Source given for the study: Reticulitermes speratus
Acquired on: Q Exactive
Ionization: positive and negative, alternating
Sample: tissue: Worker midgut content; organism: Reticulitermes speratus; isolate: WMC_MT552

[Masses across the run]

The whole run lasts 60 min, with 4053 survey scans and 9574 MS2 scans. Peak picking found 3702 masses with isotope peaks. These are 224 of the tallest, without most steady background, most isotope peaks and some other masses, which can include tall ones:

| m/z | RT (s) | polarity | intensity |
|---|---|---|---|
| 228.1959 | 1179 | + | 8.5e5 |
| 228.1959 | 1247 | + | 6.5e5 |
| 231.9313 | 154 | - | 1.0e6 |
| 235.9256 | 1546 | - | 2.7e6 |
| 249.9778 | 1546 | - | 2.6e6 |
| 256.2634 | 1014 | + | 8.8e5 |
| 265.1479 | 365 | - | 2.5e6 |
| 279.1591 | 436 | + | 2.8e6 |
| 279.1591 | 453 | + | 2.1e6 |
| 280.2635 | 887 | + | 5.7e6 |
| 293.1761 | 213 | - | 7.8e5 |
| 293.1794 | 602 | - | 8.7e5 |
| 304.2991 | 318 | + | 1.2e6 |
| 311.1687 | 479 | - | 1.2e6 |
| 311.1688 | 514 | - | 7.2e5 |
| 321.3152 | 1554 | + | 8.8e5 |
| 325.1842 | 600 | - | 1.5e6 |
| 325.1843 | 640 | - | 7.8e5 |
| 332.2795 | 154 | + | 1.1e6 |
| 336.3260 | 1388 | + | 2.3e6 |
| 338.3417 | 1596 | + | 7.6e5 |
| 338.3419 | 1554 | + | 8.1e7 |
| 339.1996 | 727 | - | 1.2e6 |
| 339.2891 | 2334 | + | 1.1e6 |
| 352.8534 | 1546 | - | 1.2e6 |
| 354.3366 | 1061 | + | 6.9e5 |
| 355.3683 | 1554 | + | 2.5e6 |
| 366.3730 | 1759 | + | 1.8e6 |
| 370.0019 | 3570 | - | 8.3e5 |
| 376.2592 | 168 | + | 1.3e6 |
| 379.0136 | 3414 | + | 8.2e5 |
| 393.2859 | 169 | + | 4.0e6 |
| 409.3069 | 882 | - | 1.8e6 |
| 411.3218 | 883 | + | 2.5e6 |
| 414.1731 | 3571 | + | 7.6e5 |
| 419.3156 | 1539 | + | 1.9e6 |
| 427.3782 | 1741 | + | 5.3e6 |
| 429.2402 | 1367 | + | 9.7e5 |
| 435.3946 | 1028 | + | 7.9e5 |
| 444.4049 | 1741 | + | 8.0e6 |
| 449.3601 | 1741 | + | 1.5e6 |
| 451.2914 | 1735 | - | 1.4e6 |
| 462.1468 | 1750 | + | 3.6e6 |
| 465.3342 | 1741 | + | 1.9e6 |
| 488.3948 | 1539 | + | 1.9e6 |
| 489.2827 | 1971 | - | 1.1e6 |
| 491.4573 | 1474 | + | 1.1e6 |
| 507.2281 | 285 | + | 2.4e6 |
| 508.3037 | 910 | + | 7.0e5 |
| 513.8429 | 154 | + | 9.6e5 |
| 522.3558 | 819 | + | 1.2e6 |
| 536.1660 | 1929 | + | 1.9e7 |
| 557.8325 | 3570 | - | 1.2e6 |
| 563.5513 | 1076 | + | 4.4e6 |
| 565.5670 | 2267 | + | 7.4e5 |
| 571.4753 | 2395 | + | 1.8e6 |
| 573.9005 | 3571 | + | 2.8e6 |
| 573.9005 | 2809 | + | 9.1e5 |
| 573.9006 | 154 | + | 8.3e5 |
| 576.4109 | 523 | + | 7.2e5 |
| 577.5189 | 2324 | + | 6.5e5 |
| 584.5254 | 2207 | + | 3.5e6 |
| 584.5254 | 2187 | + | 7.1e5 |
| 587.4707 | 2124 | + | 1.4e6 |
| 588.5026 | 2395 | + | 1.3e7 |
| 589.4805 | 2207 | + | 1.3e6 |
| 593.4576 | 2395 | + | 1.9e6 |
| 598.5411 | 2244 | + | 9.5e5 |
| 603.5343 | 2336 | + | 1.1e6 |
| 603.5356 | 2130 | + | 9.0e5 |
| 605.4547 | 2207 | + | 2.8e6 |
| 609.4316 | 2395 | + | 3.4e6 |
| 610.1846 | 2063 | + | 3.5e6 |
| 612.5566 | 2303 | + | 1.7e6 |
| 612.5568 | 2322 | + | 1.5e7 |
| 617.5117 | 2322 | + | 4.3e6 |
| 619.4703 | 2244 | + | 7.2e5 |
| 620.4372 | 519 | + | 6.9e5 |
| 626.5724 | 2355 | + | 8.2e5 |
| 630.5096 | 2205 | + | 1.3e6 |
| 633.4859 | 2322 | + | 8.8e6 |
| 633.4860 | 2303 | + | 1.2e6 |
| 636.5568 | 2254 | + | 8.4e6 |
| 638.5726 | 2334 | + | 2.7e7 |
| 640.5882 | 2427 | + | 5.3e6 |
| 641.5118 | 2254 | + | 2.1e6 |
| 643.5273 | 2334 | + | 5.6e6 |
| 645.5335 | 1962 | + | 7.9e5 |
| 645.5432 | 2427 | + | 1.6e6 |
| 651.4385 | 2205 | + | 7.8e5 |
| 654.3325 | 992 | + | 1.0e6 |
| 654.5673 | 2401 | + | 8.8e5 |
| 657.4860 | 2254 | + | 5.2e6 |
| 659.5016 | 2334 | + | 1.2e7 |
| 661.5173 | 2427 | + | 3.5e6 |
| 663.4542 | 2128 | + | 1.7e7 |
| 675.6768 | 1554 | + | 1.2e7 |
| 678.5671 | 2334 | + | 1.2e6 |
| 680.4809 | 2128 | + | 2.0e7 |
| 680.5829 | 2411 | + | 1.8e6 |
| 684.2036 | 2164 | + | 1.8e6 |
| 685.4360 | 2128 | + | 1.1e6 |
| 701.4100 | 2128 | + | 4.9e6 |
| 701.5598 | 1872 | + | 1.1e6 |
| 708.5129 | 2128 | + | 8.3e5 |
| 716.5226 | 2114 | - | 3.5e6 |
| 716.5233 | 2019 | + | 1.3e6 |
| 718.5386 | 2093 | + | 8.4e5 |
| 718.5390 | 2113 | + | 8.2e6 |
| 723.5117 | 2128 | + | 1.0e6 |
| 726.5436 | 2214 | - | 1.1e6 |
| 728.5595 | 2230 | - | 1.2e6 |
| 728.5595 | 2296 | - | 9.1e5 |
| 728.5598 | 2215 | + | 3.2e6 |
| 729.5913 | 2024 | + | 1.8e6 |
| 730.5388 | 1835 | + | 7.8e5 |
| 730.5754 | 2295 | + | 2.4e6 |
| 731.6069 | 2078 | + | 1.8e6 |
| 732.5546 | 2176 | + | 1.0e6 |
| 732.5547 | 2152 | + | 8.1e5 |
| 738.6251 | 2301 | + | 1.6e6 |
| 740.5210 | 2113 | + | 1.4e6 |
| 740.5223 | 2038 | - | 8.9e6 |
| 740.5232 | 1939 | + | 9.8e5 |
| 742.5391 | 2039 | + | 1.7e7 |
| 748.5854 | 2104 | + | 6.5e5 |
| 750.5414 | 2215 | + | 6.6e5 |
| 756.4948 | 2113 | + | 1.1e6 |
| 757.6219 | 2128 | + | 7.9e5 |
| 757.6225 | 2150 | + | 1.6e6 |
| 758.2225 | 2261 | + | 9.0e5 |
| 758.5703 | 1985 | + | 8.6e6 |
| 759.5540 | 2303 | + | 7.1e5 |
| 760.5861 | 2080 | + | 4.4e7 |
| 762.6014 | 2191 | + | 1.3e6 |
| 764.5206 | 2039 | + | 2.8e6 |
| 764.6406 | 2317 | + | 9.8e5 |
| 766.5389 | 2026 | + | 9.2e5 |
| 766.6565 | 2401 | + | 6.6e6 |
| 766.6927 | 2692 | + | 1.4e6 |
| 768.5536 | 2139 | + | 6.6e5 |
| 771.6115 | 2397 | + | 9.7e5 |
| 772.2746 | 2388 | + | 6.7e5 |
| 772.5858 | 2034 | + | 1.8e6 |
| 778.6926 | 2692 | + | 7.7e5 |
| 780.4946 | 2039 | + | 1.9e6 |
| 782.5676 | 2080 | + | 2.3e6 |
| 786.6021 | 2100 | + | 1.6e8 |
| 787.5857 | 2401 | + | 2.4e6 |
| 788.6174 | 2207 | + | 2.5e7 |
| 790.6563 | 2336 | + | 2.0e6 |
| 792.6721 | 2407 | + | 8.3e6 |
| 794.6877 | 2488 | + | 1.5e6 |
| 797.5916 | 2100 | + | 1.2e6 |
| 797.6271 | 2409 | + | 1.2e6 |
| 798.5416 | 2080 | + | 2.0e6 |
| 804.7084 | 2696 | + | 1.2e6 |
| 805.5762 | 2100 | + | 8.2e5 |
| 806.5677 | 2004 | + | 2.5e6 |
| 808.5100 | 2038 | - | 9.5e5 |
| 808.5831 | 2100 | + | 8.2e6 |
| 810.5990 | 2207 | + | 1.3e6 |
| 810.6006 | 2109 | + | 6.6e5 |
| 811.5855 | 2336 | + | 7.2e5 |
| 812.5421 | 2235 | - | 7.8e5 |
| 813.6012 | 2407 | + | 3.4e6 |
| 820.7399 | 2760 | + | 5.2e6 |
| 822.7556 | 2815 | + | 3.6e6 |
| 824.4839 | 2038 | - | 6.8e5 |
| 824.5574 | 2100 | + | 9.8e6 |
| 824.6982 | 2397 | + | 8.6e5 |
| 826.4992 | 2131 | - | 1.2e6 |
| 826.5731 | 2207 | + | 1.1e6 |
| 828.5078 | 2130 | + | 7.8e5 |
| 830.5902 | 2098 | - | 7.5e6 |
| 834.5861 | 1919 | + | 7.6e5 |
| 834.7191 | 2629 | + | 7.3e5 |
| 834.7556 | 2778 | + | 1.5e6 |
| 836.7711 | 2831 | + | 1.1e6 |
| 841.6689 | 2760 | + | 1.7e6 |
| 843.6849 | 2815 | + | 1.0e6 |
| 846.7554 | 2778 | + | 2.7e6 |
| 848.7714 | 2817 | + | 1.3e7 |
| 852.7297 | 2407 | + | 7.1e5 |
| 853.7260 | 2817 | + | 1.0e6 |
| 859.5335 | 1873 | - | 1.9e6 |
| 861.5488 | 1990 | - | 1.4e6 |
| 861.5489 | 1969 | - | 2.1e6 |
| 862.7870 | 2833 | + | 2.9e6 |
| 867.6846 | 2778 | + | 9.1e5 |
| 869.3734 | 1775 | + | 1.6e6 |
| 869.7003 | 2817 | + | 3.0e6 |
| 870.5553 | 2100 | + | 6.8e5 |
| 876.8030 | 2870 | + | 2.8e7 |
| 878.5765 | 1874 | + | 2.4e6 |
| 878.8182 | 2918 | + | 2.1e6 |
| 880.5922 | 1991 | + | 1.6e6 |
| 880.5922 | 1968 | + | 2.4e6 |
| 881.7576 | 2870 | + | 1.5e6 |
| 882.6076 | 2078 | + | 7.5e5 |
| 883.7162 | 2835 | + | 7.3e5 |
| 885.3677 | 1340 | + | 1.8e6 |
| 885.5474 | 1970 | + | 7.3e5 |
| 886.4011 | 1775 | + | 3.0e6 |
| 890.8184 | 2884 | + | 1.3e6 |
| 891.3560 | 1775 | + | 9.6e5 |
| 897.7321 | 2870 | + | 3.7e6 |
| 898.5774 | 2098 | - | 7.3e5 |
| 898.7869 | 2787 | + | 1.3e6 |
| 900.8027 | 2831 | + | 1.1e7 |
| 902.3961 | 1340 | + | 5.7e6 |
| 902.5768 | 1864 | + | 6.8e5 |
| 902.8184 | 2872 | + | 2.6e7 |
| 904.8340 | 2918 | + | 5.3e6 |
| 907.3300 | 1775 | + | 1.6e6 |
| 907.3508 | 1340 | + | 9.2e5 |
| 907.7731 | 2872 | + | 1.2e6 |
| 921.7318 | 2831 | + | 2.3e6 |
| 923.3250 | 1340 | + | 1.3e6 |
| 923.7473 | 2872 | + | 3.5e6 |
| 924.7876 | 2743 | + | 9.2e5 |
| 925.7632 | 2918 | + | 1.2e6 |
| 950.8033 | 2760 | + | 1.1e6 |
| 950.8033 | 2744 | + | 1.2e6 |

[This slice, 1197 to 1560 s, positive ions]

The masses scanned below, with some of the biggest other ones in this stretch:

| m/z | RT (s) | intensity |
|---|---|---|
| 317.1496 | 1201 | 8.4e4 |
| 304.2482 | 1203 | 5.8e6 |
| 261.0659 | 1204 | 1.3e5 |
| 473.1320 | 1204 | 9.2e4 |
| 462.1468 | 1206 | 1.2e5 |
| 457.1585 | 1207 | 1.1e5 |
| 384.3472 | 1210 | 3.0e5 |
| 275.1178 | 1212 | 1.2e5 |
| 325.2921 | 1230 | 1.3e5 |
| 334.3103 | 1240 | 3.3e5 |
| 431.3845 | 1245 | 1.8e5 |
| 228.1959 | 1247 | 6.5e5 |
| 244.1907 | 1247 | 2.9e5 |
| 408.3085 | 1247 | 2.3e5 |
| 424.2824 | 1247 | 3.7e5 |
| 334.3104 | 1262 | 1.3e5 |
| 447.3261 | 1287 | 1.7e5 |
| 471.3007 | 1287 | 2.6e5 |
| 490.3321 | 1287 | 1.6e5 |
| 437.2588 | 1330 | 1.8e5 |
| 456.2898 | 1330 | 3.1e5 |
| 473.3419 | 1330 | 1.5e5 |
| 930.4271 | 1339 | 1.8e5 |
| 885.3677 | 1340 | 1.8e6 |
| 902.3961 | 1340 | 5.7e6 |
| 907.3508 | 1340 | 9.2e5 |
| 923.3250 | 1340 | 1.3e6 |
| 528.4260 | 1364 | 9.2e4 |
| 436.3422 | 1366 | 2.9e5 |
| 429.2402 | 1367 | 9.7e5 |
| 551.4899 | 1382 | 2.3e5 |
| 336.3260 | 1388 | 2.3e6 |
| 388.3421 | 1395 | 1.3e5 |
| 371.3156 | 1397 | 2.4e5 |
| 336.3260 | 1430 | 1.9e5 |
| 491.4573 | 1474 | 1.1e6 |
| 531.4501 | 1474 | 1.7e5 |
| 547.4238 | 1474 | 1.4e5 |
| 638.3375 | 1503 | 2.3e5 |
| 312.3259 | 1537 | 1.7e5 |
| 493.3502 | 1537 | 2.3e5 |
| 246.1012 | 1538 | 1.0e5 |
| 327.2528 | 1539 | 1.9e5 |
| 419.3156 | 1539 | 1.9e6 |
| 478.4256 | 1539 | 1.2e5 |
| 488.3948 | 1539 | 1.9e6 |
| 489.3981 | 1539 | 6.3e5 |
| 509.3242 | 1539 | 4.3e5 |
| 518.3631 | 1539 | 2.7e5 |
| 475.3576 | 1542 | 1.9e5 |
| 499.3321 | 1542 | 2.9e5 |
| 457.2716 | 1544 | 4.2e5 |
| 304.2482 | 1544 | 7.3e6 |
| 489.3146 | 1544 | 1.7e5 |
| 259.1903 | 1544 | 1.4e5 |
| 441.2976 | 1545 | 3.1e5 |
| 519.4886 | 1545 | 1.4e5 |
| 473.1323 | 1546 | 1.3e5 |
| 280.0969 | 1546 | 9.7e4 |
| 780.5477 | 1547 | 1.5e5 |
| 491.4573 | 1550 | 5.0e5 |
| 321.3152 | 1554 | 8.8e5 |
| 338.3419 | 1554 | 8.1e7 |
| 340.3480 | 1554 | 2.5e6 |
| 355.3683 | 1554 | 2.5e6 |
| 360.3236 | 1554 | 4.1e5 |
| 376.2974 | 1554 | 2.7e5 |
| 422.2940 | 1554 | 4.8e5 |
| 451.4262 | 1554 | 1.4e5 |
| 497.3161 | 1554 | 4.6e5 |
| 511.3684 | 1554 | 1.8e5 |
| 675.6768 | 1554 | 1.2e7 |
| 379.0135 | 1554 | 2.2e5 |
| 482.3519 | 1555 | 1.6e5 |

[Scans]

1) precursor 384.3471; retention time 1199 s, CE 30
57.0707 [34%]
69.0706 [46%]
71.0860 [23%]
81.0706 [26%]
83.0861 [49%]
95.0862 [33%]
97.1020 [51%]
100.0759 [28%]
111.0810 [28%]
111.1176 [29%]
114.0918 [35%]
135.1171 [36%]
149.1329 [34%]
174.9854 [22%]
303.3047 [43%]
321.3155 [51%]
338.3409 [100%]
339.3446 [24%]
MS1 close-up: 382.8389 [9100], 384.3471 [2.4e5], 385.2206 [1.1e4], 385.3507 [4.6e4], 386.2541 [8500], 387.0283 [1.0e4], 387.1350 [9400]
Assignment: Ion C23H46NO3+, likely [M+H]+ of C23H45NO3; structure open.
Annotated peaks: 321.3155 C22H41O+ (loss of CH5NO2); 303.3047 C22H39+; 149.1329 C11H17+; 135.1171 C10H15+; 114.0918 C6H12NO+; 111.1176 C8H15+; 111.0810 C7H11O+; 100.0759 C5H10NO+; 97.1020 C7H13+; 95.0862 C7H11+; 83.0861 C6H11+; 81.0706 C6H9+; 71.0860 C5H11+; 69.0706 C5H9+; 57.0707 C4H9+
Ranked candidates for C23H45NO3 [M+H]+: 23-amino-23-oxotricosanoic acid, NC(=O)CCCCCCCCCCCCCCCCCCCCCC(=O)O 0.14; not listed 0.86

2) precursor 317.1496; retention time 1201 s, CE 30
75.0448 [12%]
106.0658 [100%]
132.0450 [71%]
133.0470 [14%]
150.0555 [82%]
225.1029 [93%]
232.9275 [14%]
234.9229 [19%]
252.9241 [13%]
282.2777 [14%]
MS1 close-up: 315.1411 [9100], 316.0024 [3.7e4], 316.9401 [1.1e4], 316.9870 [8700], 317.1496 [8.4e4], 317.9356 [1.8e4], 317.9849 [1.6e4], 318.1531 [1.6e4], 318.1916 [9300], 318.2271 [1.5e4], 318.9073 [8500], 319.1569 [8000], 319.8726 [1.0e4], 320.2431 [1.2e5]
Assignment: Tentative composition C17H21N2O4+. A better scan would help confirm this.
Annotated peaks: 225.1029 C14H13N2O+ (loss of C3H8O3); 150.0555 C8H8NO2+; 132.0450 C8H6NO+; 106.0658 C7H8N+; 75.0448 C3H7O2+
Ranked candidates for C17H20N2O4 [M+H]+: Nc1ccc(Cc2ccc(NC(=O)OCC(O)CO)cc2)cc1 (in silico) 0.13; not listed 0.87

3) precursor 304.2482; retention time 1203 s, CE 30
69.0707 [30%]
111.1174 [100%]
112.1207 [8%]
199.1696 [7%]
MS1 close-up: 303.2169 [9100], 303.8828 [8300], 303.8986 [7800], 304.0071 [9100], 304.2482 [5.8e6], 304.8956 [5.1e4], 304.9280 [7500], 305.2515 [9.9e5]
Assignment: Likely 2,2,4-Trimethyl-1,3-pentadienol diisobutyrate, CC(C)C(=O)OCC(C)(C)C(OC(=O)C(C)C)C(C)C (C16H30O4, [M+NH4]+). Likely class: Carboxylic acids and derivatives.
Annotated peaks: 199.1696 C12H23O2+; 111.1174 C8H15+; 69.0707 C5H9+
Ranked candidates for C16H30O4 [M+NH4]+: 2,2,4-Trimethyl-1,3-pentadienol diisobutyrate, CC(C)C(=O)OCC(C)(C)C(OC(=O)C(C)C)C(C)C 0.87; (3-butanoyloxy-2,2,4-trimethylpentyl) butanoate, CCCC(=O)OCC(C)(C)C(OC(=O)CCC)C(C)C 0.04; not listed 0.09

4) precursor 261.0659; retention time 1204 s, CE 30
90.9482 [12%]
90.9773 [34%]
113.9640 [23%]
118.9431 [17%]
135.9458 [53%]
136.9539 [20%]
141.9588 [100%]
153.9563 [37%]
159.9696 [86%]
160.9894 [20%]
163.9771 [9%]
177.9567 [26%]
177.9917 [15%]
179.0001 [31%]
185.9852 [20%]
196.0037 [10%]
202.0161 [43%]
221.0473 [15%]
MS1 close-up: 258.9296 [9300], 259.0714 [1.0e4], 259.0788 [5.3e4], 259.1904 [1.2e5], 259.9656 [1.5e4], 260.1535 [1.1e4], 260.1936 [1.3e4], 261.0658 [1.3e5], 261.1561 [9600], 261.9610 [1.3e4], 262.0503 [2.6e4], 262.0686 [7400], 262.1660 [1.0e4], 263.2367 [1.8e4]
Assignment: Probably not a sample metabolite as such: iron adduct ion, FeC9H19NO4+.

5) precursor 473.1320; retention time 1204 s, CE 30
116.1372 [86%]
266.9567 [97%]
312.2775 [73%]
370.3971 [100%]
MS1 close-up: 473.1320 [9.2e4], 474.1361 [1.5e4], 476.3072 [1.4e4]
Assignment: Ion formula C21H26KN2O8+; adduct and structure open. Another ion of the same compound would help confirm this. Much of the strong signal is not assigned to this ion.

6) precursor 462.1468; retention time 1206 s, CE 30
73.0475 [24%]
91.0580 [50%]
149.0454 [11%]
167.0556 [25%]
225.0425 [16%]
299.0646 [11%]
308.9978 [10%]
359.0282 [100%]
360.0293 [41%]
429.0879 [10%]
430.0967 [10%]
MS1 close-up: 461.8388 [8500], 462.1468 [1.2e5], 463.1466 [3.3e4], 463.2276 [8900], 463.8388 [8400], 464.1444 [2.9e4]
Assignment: Likely siloxane background ion.

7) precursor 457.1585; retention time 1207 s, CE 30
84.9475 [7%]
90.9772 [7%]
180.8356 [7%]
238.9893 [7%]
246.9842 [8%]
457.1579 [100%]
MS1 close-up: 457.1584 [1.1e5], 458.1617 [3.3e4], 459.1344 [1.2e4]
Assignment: Tentative composition C21H26N2NaO8+. Another ion of the same compound would help confirm this.

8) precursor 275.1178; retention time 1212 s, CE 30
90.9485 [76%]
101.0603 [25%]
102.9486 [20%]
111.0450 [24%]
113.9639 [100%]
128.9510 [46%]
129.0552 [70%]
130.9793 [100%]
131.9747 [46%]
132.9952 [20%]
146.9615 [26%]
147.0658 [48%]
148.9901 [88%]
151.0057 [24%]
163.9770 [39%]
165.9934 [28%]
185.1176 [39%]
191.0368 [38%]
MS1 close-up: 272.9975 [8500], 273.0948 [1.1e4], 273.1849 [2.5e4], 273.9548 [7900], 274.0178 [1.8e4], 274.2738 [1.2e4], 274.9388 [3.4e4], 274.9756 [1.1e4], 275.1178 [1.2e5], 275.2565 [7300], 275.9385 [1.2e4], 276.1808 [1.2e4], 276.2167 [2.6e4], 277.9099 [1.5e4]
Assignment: Probably not a sample metabolite as such: iron adduct ion, FeC11H25NO3+.

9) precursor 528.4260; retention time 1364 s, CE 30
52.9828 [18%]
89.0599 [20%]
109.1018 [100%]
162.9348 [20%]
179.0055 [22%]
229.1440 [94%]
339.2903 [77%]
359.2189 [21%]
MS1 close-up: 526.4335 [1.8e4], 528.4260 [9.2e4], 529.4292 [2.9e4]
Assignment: Tentative composition C30H58NO6+.
Annotated peaks: 339.2903 C21H39O3+; 229.1440 C12H21O4+; 109.1018 C8H13+

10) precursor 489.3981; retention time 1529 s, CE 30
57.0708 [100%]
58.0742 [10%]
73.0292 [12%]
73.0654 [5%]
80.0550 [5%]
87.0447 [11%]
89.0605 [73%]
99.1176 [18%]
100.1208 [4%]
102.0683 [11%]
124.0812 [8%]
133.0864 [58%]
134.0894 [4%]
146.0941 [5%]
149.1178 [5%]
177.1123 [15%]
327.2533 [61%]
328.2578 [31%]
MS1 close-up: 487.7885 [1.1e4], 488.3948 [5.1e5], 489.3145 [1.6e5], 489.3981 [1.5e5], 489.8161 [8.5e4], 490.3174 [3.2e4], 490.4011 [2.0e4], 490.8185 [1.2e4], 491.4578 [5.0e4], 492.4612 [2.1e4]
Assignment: Unknown. The spectrum may be mixed.

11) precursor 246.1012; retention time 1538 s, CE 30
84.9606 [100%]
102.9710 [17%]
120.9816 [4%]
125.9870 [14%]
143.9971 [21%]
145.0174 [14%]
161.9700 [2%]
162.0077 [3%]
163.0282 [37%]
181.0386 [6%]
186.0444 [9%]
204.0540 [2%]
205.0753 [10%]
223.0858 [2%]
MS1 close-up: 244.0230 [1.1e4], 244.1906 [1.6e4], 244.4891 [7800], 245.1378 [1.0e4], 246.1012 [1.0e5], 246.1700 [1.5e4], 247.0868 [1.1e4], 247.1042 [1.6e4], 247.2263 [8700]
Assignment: Probably not a sample metabolite as such: calcium adduct ion, CaC9H20NO4+.

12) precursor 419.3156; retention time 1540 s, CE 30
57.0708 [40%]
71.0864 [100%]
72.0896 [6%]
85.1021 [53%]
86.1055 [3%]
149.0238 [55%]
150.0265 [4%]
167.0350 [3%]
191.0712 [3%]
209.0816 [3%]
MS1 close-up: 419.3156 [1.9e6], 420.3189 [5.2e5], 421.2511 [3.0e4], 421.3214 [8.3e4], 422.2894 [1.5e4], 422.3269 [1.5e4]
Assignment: Ion C26H43O4+, likely [M+H]+ of C26H42O4; structure open. Likely class: Benzene and substituted derivatives.
Annotated peaks: 149.0238 C8H5O3+; 85.1021 C6H13+; 71.0864 C5H11+; 57.0708 C4H9+

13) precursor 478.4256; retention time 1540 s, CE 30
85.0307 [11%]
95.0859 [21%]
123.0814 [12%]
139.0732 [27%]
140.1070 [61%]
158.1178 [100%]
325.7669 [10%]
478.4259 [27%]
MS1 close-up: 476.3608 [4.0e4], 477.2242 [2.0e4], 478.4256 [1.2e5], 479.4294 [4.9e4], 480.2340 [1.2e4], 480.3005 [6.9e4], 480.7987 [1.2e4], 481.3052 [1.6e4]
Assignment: Ion C30H56NO3+, likely [M+H]+ of C30H55NO3; structure open.
Annotated peaks: 478.4259 precursor; 158.1178 C8H16NO2+; 140.1070 C8H14NO+; 123.0814 C8H11O+; 95.0859 C7H11+

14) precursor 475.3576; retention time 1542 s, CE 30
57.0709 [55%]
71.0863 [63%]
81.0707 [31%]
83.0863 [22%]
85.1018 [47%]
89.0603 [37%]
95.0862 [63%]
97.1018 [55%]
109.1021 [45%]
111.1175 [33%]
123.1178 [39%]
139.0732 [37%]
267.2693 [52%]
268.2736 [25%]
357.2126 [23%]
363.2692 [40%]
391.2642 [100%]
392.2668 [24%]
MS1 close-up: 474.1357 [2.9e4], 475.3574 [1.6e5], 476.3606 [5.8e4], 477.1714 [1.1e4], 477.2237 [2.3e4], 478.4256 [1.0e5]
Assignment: No annotation.

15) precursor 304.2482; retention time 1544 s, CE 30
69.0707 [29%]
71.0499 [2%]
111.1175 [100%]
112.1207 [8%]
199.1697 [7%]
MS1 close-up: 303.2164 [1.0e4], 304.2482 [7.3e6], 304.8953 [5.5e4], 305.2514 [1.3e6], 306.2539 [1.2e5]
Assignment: Likely 2,2,4-Trimethyl-1,3-pentadienol diisobutyrate, CC(C)C(=O)OCC(C)(C)C(OC(=O)C(C)C)C(C)C (C16H30O4, [M+NH4]+).
Annotated peaks: 199.1697 C12H23O2+; 111.1175 C8H15+; 69.0707 C5H9+
Ranked candidates for C16H30O4 [M+NH4]+: 2,2,4-Trimethyl-1,3-pentadienol diisobutyrate, CC(C)C(=O)OCC(C)(C)C(OC(=O)C(C)C)C(C)C 0.87; (3-butanoyloxy-2,2,4-trimethylpentyl) butanoate, CCCC(=O)OCC(C)(C)C(OC(=O)CCC)C(C)C 0.04; not listed 0.09

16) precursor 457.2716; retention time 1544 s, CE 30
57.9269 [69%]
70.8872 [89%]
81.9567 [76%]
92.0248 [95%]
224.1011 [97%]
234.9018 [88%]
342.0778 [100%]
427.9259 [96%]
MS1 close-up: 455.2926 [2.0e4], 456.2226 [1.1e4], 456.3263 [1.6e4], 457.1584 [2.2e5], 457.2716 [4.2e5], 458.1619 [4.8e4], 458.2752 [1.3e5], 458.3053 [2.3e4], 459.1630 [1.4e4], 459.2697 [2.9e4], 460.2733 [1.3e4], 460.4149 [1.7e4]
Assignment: Comes out with scan 12, and the two masses fit one molecule, C26H42O4, as [M+H]+ there and [M+K]+ here. That would make the ion C26H42KO4+.

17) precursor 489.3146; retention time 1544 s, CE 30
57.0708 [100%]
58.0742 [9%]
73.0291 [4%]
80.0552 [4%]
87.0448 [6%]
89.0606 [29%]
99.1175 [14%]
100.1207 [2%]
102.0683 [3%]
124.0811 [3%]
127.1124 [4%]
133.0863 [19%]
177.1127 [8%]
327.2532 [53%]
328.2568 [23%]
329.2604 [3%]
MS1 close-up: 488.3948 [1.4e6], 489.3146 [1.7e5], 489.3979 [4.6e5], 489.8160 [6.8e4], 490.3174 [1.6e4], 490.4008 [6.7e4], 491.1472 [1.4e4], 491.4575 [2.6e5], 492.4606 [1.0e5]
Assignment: Unassigned. The spectrum may be mixed.

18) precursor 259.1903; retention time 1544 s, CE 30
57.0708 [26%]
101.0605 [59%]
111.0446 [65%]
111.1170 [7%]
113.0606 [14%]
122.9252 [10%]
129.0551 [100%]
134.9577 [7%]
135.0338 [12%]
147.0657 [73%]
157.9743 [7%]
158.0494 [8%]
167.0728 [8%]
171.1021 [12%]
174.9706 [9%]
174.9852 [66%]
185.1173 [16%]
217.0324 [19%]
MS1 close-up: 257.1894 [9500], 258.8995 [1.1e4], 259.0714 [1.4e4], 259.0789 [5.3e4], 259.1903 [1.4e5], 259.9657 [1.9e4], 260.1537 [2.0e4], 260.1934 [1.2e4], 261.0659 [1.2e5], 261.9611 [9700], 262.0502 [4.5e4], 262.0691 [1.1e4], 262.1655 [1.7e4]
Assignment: Tentatively dibutyladipate, CCCCOC(=O)CCCCC(=O)OCCCC (C14H26O4, [M+H]+). Likely class: Fatty Acyls.
Annotated peaks: 185.1173 C10H17O3+ (loss of C4H10O); 171.1021 C9H15O3+ (loss of C5H12O); 147.0657 C6H11O4+; 129.0551 C6H9O3+; 113.0606 C6H9O2+; 111.1170 C8H15+; 111.0446 C6H7O2+; 101.0605 C5H9O2+; 57.0708 C4H9+
Ranked candidates for C14H26O4 [M+H]+: dibutyladipate, CCCCOC(=O)CCCCC(=O)OCCCC 0.55; Diisobutyl adipate, CC(C)COC(=O)CCCCC(=O)OCC(C)C 0.19; not listed 0.26

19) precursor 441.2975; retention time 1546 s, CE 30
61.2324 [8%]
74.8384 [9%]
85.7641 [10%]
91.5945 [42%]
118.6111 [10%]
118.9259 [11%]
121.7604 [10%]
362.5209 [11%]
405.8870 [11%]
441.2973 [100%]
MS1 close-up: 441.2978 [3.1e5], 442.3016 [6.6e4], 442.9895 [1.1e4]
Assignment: Elutes with scan 12, and together they fit one molecule, C26H42O4, as [M+H]+ there and [M+Na]+ here. That would make the ion C26H42NaO4+.

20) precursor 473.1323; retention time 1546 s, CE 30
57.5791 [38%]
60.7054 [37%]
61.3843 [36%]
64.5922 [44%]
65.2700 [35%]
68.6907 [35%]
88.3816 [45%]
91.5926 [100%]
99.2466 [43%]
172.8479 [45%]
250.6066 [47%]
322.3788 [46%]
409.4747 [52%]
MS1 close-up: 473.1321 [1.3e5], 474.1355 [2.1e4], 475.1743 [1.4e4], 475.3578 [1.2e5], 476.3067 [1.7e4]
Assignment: Ion formula C21H26KN2O8+; adduct and structure open. Another ion of the same compound would help confirm this. Much of the strong signal is not assigned to this ion.

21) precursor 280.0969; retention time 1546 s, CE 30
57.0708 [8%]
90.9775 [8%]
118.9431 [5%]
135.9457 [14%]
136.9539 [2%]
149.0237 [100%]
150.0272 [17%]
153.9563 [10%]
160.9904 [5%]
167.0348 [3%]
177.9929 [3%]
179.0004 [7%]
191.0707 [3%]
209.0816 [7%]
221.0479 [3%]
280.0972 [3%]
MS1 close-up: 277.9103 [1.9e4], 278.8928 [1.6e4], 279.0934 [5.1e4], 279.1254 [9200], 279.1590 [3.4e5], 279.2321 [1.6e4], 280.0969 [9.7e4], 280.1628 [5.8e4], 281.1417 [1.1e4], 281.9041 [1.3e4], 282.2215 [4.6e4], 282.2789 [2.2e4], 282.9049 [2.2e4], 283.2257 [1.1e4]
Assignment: Candidate ion formulas, none certain: C17H14NO3+ 0.38.

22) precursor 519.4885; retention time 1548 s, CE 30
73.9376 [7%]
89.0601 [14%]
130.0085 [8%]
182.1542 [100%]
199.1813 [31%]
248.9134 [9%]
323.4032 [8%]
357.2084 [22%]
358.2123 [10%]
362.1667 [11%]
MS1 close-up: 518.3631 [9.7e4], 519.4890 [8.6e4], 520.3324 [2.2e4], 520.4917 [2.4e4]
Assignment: Candidate ion formulas, none certain: C33H63N2O2+ 0.82. Under C33H63N2O2+: assigned product ions: 199.1813 C11H23N2O+, 182.1542 C11H20NO+.

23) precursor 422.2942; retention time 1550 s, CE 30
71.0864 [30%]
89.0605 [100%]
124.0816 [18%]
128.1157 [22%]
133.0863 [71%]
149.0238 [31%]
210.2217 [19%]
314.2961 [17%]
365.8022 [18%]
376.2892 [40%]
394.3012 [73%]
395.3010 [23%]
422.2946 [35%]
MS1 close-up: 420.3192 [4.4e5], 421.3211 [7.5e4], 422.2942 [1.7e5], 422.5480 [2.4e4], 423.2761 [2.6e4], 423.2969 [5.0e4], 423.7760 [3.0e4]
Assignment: Neutral losses: CO to 394.3012, CH2O2 to 376.2892.

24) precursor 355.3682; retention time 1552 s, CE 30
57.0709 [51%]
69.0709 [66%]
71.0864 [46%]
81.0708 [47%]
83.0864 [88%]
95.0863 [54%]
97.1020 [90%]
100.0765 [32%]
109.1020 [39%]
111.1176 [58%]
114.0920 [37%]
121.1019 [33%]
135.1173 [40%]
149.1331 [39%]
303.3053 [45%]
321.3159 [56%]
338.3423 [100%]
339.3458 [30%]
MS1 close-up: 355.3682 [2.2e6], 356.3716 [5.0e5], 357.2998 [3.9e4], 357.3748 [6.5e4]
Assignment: A weak lead: FA 22:1 amide, C22H43NO, [M+NH4]+.
Annotated peaks: 338.3423 C22H44NO+ (loss of NH3); 149.1331 C11H17+; 135.1173 C10H15+; 121.1019 C9H13+; 114.0920 C6H12NO+; 111.1176 C8H15+; 109.1020 C8H13+; 100.0765 C5H10NO+; 97.1020 C7H13+; 95.0863 C7H11+; 83.0864 C6H11+; 81.0708 C6H9+; 71.0864 C5H11+; 69.0709 C5H9+; 57.0709 C4H9+

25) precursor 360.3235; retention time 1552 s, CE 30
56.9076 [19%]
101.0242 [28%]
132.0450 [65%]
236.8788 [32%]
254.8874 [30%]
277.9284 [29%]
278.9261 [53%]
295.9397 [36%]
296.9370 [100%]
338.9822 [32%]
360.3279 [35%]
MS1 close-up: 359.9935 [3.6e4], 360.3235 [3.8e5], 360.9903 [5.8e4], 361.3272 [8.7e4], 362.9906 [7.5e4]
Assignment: Elutes with scan 24, and the two masses fit one molecule, C22H43NO, as [M+NH4]+ there and [M+Na]+ here. So this ion is probably C22H43NNaO+.

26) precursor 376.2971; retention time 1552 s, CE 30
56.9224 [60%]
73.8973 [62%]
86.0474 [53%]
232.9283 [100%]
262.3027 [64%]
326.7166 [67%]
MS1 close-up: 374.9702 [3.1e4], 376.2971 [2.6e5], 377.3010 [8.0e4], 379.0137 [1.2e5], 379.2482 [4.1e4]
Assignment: Appears at about the same time as scan 24, and together they fit one molecule, C22H43NO, as [M+NH4]+ there and [M+K]+ here. The ion is then C22H43KNO+.

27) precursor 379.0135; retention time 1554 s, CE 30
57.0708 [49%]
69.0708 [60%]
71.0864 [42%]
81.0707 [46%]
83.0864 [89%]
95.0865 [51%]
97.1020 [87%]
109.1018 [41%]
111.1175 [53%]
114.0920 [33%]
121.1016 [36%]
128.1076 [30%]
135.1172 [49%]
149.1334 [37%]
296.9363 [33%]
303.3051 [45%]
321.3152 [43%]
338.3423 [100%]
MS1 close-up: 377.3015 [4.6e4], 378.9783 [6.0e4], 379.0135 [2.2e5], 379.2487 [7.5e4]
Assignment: Likely inorganic or metal-containing ion. A better scan would help confirm this.

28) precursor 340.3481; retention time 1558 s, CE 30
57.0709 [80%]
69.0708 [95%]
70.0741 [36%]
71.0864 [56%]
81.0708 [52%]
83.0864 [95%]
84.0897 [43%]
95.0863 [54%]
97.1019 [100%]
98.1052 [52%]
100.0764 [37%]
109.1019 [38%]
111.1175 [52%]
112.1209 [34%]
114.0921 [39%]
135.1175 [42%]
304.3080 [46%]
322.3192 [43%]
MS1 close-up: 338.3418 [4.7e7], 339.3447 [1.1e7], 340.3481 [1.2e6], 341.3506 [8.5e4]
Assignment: No annotation.

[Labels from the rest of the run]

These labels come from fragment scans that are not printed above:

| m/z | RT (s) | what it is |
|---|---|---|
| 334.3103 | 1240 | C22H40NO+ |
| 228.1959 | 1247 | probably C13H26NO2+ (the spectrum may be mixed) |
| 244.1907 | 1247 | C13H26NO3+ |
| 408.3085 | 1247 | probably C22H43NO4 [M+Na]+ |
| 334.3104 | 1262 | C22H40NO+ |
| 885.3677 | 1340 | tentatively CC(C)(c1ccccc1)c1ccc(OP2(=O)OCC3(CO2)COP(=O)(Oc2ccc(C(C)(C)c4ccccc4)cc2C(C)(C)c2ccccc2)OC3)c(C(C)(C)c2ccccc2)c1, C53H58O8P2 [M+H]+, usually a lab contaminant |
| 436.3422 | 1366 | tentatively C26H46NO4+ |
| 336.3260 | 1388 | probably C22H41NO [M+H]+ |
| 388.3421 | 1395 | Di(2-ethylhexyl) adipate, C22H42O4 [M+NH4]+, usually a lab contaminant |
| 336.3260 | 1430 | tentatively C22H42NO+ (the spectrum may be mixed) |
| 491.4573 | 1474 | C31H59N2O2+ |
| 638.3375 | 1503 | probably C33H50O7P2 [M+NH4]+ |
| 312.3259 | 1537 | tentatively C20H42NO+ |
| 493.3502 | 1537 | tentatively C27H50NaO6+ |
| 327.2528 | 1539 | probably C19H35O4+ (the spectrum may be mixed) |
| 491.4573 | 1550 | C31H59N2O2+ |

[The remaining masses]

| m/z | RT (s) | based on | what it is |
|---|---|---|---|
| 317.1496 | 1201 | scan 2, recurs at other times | tentatively C17H21N2O4+ (perhaps background, or a peak's tail) |
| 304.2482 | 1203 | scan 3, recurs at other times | likely 2,2,4-Trimethyl-1,3-pentadienol diisobutyrate, C16H30O4 [M+NH4]+, usually a lab contaminant (perhaps background, or a peak's tail) |
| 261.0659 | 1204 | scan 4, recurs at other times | probably an iron adduct ion (perhaps background, or a peak's tail) |
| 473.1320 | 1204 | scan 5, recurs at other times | probably C21H26KN2O8+ (the spectrum may be mixed) (perhaps background, or a peak's tail) |
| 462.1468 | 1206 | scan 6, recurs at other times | probably a siloxane background ion (perhaps background, or a peak's tail) |
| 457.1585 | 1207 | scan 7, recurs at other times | tentatively C21H26N2NaO8+ (perhaps background, or a peak's tail) |
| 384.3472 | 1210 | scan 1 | probably C23H45NO3 [M+H]+ |
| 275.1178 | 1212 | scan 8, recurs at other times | probably an iron adduct ion (perhaps background, or a peak's tail) |
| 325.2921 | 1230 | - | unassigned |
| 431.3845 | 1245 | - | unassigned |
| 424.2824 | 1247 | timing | probably [M+K]+ of the molecule that gives 408.3085 (C22H43NO4) |
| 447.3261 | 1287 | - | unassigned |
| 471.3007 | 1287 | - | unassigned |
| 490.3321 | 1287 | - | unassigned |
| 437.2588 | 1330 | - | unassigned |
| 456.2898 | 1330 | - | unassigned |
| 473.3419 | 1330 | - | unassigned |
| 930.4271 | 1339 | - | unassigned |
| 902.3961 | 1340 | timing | probably [M+NH4]+ of the molecule that gives 885.3677 (C53H58O8P2), usually a lab contaminant |
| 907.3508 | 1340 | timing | probably [M+Na]+ of the molecule that gives 885.3677 (C53H58O8P2), usually a lab contaminant |
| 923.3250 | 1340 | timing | probably [M+K]+ of the molecule that gives 885.3677 (C53H58O8P2), usually a lab contaminant |
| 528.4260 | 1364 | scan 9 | tentatively C30H58NO6+ |
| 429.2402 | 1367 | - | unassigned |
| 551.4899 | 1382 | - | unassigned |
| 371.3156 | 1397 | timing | probably [M+H]+ of the molecule that gives 388.3421 (Di(2-ethylhexyl) adipate), usually a lab contaminant |
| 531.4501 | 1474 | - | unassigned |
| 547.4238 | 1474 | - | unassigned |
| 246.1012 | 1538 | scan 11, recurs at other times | probably a calcium adduct ion (perhaps background, or a peak's tail) |
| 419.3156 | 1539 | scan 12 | probably C26H42O4 [M+H]+ |
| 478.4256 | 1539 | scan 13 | probably C30H55NO3 [M+H]+ |
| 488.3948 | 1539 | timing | probably [M+NH4]+ of the molecule that gives 493.3502 (tentatively C27H50O6) |
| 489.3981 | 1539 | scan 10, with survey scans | probably an isotope peak of 488.3948 |
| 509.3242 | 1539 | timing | probably [M+K]+ of the molecule that gives 493.3502 (tentatively C27H50O6) |
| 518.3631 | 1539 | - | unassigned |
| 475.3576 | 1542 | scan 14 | unassigned |
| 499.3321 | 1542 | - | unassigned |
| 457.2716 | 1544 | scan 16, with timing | probably [M+K]+ of the molecule that gives 419.3156 (C26H42O4) |
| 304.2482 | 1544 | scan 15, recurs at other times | likely 2,2,4-Trimethyl-1,3-pentadienol diisobutyrate, C16H30O4 [M+NH4]+, usually a lab contaminant (perhaps background, or a peak's tail) |
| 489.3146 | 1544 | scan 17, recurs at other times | unassigned (perhaps background, or a peak's tail) |
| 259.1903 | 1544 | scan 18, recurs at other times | tentatively dibutyladipate, C14H26O4 [M+H]+, usually a lab contaminant (perhaps background, or a peak's tail) |
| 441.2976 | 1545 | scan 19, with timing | probably [M+Na]+ of the molecule that gives 419.3156 (C26H42O4) |
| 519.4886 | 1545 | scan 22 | unassigned |
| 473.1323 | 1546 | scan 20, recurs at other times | probably C21H26KN2O8+ (the spectrum may be mixed) (perhaps background, or a peak's tail) |
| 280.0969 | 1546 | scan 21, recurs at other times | unassigned (perhaps background, or a peak's tail) |
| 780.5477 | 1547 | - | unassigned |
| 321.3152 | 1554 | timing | probably [M+H-NH3]+ of the molecule that gives 355.3683 (tentatively FA 22:1 amide), usually a lab contaminant |
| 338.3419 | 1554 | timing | probably [M+H]+ of the molecule that gives 355.3683 (tentatively FA 22:1 amide), usually a lab contaminant |
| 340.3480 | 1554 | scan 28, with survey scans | probably an isotope peak of 338.3419 |
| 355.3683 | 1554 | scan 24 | tentatively FA 22:1 amide, C22H43NO [M+NH4]+, usually a lab contaminant |
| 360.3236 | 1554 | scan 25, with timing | probably [M+Na]+ of the molecule that gives 355.3683 (tentatively FA 22:1 amide), usually a lab contaminant |
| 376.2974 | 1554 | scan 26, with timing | probably [M+K]+ of the molecule that gives 355.3683 (tentatively FA 22:1 amide), usually a lab contaminant |
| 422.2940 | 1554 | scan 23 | unassigned |
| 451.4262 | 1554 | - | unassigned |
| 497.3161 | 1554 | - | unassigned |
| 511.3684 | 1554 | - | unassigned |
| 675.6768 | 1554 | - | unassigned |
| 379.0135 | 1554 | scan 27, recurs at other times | probably an inorganic or metal-containing ion (perhaps background, or a peak's tail) |
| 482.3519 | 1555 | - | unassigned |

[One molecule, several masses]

- At 1247 s, 2 masses probably come from one molecule, C22H43NO4: 408.3085 [M+Na]+ and 424.2824 [M+K]+.
- At 1340 s, 4 masses probably come from one molecule, tentatively CC(C)(c1ccccc1)c1ccc(OP2(=O)OCC3(CO2)COP(=O)(Oc2ccc(C(C)(C)c4ccccc4)cc2C(C)(C)c2ccccc2)OC3)c(C(C)(C)c2ccccc2)c1 (C53H58O8P2), usually a lab contaminant: 885.3677 [M+H]+, 907.3508 [M+Na]+, 902.3961 [M+NH4]+ and 923.3250 [M+K]+.
- At 1395 s, 2 masses probably come from one molecule, Di(2-ethylhexyl) adipate (C22H42O4), usually a lab contaminant: 388.3421 [M+NH4]+ and 371.3156 [M+H]+.
- At 1537 s, 3 masses probably come from one molecule, C27H50O6: 493.3502 [M+Na]+, 488.3948 [M+NH4]+ and 509.3242 [M+K]+.
- At 1539 s, 3 masses probably come from one molecule, C26H42O4: 419.3156 [M+H]+, 441.2976 [M+Na]+ and 457.2716 [M+K]+.
- At 1554 s, 5 masses probably come from one molecule, tentatively FA 22:1 amide (C22H43NO), usually a lab contaminant: 355.3683 [M+NH4]+, 338.3419 [M+H]+, 360.3236 [M+Na]+, 376.2974 [M+K]+ and 321.3152 [M+H-NH3]+.